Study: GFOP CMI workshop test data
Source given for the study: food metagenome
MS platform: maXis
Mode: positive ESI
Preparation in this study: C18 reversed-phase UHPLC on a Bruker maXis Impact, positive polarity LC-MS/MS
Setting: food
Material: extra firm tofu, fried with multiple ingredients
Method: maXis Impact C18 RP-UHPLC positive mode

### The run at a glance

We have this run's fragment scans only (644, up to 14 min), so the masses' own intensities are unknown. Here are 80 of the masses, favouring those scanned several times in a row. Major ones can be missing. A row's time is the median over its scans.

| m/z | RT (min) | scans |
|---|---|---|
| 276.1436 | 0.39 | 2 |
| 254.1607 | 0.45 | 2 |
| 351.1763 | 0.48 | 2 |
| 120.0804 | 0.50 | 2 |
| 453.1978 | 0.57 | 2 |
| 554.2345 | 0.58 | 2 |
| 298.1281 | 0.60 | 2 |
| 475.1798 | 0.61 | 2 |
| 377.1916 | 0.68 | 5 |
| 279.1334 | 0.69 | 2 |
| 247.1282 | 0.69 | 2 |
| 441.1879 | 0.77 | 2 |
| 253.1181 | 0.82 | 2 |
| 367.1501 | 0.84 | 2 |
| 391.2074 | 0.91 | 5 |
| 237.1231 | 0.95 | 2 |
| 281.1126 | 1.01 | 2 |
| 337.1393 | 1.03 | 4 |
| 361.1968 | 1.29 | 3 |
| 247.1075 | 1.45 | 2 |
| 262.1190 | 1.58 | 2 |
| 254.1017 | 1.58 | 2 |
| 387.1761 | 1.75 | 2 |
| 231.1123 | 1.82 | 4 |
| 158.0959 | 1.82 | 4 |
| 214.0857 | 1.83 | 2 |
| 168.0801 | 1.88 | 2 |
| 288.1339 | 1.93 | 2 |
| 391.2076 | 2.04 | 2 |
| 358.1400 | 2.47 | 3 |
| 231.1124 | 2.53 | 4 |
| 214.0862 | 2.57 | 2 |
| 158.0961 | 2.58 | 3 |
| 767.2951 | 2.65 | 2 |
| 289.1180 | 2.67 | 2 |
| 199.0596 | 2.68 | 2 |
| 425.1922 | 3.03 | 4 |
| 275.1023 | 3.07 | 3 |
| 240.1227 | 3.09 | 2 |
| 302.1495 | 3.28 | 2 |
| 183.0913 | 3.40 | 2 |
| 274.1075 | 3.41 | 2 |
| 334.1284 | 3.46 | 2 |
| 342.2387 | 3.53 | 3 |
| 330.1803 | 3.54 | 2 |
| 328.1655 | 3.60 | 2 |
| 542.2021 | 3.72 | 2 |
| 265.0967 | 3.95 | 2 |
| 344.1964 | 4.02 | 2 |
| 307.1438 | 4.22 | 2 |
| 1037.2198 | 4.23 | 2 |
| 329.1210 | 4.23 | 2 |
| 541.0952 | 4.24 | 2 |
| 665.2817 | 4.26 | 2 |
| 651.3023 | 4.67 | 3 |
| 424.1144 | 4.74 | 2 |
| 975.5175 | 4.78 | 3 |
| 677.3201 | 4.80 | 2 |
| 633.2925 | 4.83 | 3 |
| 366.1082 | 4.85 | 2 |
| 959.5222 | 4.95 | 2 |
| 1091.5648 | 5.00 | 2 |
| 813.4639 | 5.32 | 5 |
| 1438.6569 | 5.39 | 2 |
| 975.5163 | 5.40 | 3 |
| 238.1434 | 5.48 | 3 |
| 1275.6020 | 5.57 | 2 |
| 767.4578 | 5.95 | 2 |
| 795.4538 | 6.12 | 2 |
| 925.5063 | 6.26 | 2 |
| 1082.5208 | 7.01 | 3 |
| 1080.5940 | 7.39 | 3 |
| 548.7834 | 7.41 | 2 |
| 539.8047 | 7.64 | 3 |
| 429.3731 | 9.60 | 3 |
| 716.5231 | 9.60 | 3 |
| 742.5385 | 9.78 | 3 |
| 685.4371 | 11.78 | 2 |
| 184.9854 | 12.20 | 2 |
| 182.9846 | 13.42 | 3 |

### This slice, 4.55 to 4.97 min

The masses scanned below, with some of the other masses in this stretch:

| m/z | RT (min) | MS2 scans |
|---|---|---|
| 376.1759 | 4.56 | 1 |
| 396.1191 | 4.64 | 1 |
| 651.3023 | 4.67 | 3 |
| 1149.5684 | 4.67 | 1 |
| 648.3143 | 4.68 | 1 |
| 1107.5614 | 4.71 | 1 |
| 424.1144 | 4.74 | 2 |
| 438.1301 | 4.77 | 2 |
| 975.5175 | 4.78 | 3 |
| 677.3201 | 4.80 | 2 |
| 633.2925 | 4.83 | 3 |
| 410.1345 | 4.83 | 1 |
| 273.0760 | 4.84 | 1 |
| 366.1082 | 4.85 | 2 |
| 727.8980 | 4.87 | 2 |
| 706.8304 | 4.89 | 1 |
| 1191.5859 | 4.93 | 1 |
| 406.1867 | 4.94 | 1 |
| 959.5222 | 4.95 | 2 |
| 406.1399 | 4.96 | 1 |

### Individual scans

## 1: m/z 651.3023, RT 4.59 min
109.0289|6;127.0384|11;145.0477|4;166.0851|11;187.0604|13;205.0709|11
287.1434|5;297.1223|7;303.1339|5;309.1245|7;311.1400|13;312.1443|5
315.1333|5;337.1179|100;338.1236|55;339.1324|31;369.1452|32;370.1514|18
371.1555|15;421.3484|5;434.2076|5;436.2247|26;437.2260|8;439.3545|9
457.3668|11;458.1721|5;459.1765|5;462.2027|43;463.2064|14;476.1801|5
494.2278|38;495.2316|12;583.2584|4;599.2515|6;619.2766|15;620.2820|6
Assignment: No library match. No confident formula. Neutral losses: CH4O to 619.2766. By mass alone: 127.0384 C6H7O3+.

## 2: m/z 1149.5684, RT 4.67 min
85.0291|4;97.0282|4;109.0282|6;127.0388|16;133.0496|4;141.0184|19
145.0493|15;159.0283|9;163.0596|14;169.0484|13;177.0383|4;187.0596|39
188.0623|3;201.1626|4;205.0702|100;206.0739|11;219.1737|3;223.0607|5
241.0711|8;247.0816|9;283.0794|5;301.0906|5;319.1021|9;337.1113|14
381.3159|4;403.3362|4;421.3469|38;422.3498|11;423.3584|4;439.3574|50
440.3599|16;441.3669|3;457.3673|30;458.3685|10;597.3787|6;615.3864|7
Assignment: Tentatively CC(=O)OC1C(OC2OC(C)C(O)C(O)C2O)C(C)(C)CC2C3=CCC4C5(C)CCC(OC6OC(C(=O)O)C(O)C(OC7OC(CO)C(O)C7O)C6OC6OC(CO)C(O)C(O)C6O)C(C)(C)C5CCC4(C)C3(C)CC(O)C21CO or a related isomer (C55H88O25, [M+H]+).
Fragment ions:
m/z 109.0282 C6H5O2+
m/z 127.0388 C6H7O3+
m/z 141.0184 C6H5O4+
m/z 145.0493 C6H9O4+
m/z 159.0283 C6H7O5+
m/z 163.0596 C6H11O5+
m/z 169.0484 C8H9O4+
m/z 177.0383 C6H9O6+
m/z 187.0596 C8H11O5+
m/z 205.0702 C8H13O6+
m/z 241.0711 C11H13O6+
m/z 247.0816 C10H15O7+
m/z 283.0794 C13H15O7+
m/z 301.0906 C13H17O8+
m/z 319.1021 C13H19O9+
m/z 337.1113 C13H21O10+
m/z 381.3159 C27H41O+
m/z 403.3362 C30H43+
m/z 421.3469 C30H45O+
m/z 439.3574 C30H47O2+
m/z 457.3673 C30H49O3+

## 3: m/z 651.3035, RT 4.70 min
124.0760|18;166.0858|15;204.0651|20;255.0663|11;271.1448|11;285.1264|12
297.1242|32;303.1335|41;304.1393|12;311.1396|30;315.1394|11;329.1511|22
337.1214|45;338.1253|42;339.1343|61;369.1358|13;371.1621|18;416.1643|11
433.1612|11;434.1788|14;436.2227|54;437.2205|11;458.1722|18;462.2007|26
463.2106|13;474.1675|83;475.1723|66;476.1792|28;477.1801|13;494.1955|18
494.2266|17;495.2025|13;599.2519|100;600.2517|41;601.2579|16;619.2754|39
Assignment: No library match. No confident formula. Neutral losses: CH4O to 619.2754. By mass alone: 124.0760 C7H10NO+.

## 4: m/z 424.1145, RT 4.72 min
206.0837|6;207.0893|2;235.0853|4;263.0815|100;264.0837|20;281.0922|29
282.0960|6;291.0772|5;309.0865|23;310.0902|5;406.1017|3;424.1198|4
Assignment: C21H18N3O7+; most likely C21H17N3O7 as [M+H]+. No structure assigned.
Possible structures for C21H17N3O7 [M+H]+ (probability):
O=C(O)CC(NC(=O)c1cc2c([nH]c3ccccc32)c(-c2ccc(CO)o2)n1)C(=O)O (in silico), p=17%
other, p=83%
Fragment ions:
m/z 235.0853 C15H11N2O+
m/z 263.0815 C16H11N2O2+
m/z 281.0922 C16H13N2O3+
m/z 309.0865 C17H13N2O4+

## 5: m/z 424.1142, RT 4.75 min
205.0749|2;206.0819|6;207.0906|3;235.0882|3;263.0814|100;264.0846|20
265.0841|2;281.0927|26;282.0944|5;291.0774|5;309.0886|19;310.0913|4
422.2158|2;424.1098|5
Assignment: C21H18N3O7+; most likely C21H17N3O7 as [M+H]+. No structure assigned.
Possible structures for C21H17N3O7 [M+H]+ (probability):
O=C(O)CC(NC(=O)c1cc2c([nH]c3ccccc32)c(-c2ccc(CO)o2)n1)C(=O)O (in silico), p=17%
other, p=83%
Fragment ions:
m/z 263.0814 C16H11N2O2+
m/z 309.0886 C20H11N3O+•
m/z 424.1098 precursor

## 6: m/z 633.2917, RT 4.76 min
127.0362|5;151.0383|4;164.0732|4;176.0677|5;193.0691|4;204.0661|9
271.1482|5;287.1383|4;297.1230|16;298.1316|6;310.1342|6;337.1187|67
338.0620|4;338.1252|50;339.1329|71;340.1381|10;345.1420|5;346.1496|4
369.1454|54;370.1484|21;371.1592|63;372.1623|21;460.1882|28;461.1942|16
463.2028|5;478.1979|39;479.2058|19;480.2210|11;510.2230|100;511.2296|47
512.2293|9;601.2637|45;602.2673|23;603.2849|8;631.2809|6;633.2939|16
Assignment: [M+H]+ of C34H40N4O8; best candidate, uncertain: C=CC1=C(C)C(Cc2[nH]c(C3c4[nH]c(CC5NC(=O)C(C)=C5CCO)c(C)c4C(=O)C3C(=O)OC)c(CCC(=O)O)c2C)NC1=O.
Possible structures for C34H40N4O8 [M+H]+ (probability):
C=CC1=C(C)C(Cc2[nH]c(C3c4[nH]c(CC5NC(=O)C(C)=C5CCO)c(C)c4C(=O)C3C(=O)OC)c(CCC(=O)O)c2C)NC1=O, p=63%
other, p=37%
Fragment ions:
m/z 151.0383 C8H7O3+
m/z 297.1230 C17H17N2O3+
m/z 337.1187 C19H17N2O4+
m/z 338.1252 C19H18N2O4+•
m/z 339.1329 C19H19N2O4+
m/z 346.1496 C15H24NO8+
m/z 369.1454 C23H19N3O2+•
m/z 371.1592 C20H23N2O5+
m/z 460.1882 C31H26NO3+
m/z 461.1942 C28H29O6+
m/z 479.2058 C28H31O7+
m/z 480.2210 C22H32N4O8+•
m/z 510.2230 C27H32N3O7+
m/z 601.2637 C33H37N4O7+ (CH4O lost)
m/z 633.2939 precursor

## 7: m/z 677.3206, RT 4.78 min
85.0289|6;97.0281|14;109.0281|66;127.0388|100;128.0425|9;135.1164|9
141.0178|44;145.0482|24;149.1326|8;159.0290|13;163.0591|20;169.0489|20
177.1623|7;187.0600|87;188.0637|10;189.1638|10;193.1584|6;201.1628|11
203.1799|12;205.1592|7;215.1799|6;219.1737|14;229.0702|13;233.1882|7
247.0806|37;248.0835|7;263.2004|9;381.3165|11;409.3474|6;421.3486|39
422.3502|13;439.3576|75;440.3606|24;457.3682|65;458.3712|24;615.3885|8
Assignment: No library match. No confident formula. By mass alone: 149.1326 C11H17+, 135.1164 C10H15+, 127.0388 C6H7O3+, 109.0281 C6H5O2+, 97.0281 C5H5O2+.

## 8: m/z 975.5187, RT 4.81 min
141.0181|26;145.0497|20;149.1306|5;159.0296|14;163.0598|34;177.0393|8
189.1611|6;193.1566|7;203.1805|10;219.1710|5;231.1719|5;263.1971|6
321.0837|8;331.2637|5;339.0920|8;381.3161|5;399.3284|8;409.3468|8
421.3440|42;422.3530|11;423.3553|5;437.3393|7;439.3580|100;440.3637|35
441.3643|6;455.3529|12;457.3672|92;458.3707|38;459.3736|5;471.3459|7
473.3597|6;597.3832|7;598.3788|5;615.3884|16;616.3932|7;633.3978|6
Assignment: C48H79O20+; most likely C48H78O20 as [M+H]+. No structure assigned.
Fragment ions:
m/z 141.0181 C6H5O4+
m/z 145.0497 C6H9O4+
m/z 163.0598 C6H11O5+
m/z 177.0393 C6H9O6+
m/z 331.2637 C22H35O2+
m/z 339.0920 C12H19O11+
m/z 409.3468 C29H45O+
m/z 421.3440 C30H45O+
m/z 422.3530 C30H46O+•
m/z 437.3393 C30H45O2+
m/z 457.3672 C30H49O3+
m/z 471.3459 C30H47O4+
m/z 473.3597 C30H49O4+
m/z 597.3832 C29H57O12+
m/z 615.3884 C36H55O8+
m/z 633.3978 C36H57O9+

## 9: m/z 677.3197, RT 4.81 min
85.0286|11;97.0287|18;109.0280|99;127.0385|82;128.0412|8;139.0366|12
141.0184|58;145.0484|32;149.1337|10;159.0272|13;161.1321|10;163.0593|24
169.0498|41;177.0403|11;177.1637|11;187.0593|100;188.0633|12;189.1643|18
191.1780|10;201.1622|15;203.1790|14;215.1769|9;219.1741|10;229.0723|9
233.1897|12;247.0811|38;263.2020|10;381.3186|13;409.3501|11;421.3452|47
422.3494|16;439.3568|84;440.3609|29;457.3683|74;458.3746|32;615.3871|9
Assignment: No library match. No confident formula. By mass alone: 161.1321 C12H17+, 141.0184 C6H5O4+, 127.0385 C6H7O3+, 109.0280 C6H5O2+, 97.0287 C5H5O2+, 85.0286 C4H5O2+.

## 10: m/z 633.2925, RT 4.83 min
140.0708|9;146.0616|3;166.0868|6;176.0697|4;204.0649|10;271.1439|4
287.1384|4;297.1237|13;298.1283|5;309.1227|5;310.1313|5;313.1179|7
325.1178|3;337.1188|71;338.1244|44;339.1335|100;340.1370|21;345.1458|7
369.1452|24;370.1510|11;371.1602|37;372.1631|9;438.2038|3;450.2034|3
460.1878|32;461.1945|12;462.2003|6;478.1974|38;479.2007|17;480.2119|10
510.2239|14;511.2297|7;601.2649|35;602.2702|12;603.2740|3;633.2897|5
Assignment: [M+H]+ of C34H40N4O8; best candidate, uncertain: C=CC1=C(C)C(Cc2[nH]c(C3c4[nH]c(CC5NC(=O)C(C)=C5CCO)c(C)c4C(=O)C3C(=O)OC)c(CCC(=O)O)c2C)NC1=O.
Possible structures for C34H40N4O8 [M+H]+ (probability):
C=CC1=C(C)C(Cc2[nH]c(C3c4[nH]c(CC5NC(=O)C(C)=C5CCO)c(C)c4C(=O)C3C(=O)OC)c(CCC(=O)O)c2C)NC1=O, p=67%
other, p=33%
Fragment ions:
m/z 140.0708 C7H10NO2+
m/z 166.0868 C9H12NO2+
m/z 204.0649 C11H10NO3+
m/z 271.1439 C16H19N2O2+
m/z 287.1384 C16H19N2O3+
m/z 297.1237 C17H17N2O3+
m/z 309.1227 C18H17N2O3+
m/z 313.1179 C17H17N2O4+
m/z 337.1188 C19H17N2O4+
m/z 338.1244 C19H18N2O4+•
m/z 339.1335 C19H19N2O4+
m/z 369.1452 C23H19N3O2+•
m/z 371.1602 C20H23N2O5+
m/z 460.1878 C31H26NO3+
m/z 461.1945 C28H29O6+
m/z 480.2119 C26H30N3O6+
m/z 601.2649 C33H37N4O7+ (CH4O lost)
m/z 633.2897 precursor

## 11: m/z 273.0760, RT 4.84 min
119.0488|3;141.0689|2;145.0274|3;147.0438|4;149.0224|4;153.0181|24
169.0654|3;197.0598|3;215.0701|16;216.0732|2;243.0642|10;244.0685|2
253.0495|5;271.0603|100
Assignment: C15H13O5+; most likely C15H12O5 as [M+H]+. No structure assigned.

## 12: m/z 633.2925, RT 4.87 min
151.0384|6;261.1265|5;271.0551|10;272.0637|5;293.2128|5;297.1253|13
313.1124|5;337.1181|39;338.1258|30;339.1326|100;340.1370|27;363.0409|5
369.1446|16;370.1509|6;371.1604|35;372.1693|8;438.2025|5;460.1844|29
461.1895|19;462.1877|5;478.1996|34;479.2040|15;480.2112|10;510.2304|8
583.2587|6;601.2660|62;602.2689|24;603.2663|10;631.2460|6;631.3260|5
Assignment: [M+H]+ of C34H40N4O8; best candidate, uncertain: C=CC1=C(C)C(Cc2[nH]c(C3c4[nH]c(CC5NC(=O)C(C)=C5CCO)c(C)c4C(=O)C3C(=O)OC)c(CCC(=O)O)c2C)NC1=O. Class: Tetrapyrroles and derivatives.
Possible structures for C34H40N4O8 [M+H]+ (probability):
C=CC1=C(C)C(Cc2[nH]c(C3c4[nH]c(CC5NC(=O)C(C)=C5CCO)c(C)c4C(=O)C3C(=O)OC)c(CCC(=O)O)c2C)NC1=O, p=63%
other, p=37%
Fragment ions:
m/z 151.0384 C8H7O3+
m/z 261.1265 C19H17O+
m/z 271.0551 C10H11N2O7+
m/z 297.1253 C20H15N3+•
m/z 313.1124 C12H17N4O6+
m/z 337.1181 C19H17N2O4+
m/z 338.1258 C19H18N2O4+•
m/z 339.1326 C19H19N2O4+
m/z 369.1446 C20H21N2O5+
m/z 371.1604 C20H23N2O5+
m/z 372.1693 C23H22N3O2+
m/z 460.1844 C26H26N3O5+
m/z 461.1895 C23H29N2O8+
m/z 478.1996 C31H28NO4+
m/z 480.2112 C26H30N3O6+
m/z 601.2660 C33H37N4O7+ (CH4O lost)

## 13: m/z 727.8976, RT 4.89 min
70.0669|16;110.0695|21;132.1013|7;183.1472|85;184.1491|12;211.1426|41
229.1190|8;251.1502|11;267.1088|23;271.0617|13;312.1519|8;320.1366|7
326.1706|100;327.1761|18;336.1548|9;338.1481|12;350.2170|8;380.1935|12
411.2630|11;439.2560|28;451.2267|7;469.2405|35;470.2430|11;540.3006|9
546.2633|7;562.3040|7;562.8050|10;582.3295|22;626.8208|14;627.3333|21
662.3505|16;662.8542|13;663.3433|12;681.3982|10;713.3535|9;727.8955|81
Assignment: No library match. No confident formula. By mass alone: 132.1013 C6H14NO2+.

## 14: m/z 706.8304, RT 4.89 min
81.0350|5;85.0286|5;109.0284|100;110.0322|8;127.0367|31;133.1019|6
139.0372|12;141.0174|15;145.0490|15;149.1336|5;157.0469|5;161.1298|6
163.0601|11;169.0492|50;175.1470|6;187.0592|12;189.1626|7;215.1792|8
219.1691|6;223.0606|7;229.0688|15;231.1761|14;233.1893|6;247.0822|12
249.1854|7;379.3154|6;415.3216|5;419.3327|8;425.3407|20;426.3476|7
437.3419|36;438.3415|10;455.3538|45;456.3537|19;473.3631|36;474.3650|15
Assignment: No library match. No confident formula. By mass alone: 169.0492 C8H9O4+, 109.0284 C6H5O2+.

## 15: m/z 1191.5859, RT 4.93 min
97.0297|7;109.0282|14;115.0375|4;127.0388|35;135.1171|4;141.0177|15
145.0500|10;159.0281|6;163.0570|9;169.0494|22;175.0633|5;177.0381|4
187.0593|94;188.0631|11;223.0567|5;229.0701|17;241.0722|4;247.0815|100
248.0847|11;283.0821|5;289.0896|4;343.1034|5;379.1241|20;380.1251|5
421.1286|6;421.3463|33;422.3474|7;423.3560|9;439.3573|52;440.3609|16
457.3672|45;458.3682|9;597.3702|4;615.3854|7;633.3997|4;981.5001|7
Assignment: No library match. No confident formula. By mass alone: 127.0388 C6H7O3+, 109.0282 C6H5O2+.

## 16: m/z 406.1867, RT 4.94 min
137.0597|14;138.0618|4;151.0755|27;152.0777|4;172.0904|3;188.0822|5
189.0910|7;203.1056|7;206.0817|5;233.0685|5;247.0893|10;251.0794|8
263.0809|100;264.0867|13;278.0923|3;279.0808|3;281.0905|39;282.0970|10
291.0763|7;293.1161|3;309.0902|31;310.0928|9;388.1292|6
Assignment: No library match. No confident formula. By mass alone: 151.0755 C9H11O2+, 137.0597 C8H9O2+.

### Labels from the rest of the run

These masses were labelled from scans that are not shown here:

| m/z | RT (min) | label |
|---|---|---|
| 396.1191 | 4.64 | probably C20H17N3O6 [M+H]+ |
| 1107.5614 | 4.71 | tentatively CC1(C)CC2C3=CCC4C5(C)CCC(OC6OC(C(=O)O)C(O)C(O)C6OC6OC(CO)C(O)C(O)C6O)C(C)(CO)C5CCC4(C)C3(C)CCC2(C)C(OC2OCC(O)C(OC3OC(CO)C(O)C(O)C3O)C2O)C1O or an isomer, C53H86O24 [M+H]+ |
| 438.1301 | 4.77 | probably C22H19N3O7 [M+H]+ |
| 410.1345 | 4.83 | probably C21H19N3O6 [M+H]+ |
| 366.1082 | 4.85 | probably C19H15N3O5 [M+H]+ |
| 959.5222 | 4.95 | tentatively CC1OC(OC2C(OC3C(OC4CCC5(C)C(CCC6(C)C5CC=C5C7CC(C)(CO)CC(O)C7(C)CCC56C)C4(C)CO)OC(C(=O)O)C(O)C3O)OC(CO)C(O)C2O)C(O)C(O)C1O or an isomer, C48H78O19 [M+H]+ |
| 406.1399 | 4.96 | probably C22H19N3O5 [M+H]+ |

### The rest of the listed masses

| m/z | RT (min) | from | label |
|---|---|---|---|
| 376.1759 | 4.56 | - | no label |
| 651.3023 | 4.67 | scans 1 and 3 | no label |
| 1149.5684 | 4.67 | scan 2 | tentatively CC(=O)OC1C(OC2OC(C)C(O)C(O)C2O)C(C)(C)CC2C3=CCC4C5(C)CCC(OC6OC(C(=O)O)C(O)C(OC7OC(CO)C(O)C7O)C6OC6OC(CO)C(O)C(O)C6O)C(C)(C)C5CCC4(C)C3(C)CC(O)C21CO or an isomer, C55H88O25 [M+H]+ |
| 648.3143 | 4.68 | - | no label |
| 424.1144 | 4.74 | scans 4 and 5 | probably C21H17N3O7 [M+H]+ |
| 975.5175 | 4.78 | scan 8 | probably C48H78O20 [M+H]+ |
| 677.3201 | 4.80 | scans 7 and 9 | no label |
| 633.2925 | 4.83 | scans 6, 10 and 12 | tentatively C=CC1=C(C)C(Cc2[nH]c(C3c4[nH]c(CC5NC(=O)C(C)=C5CCO)c(C)c4C(=O)C3C(=O)OC)c(CCC(=O)O)c2C)NC1=O, C34H40N4O8 [M+H]+ |
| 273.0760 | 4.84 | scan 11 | probably C15H12O5 [M+H]+ |
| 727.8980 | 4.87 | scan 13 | no label |
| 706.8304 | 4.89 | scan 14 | no label |
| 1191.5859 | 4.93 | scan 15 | no label |
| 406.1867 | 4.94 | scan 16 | no label |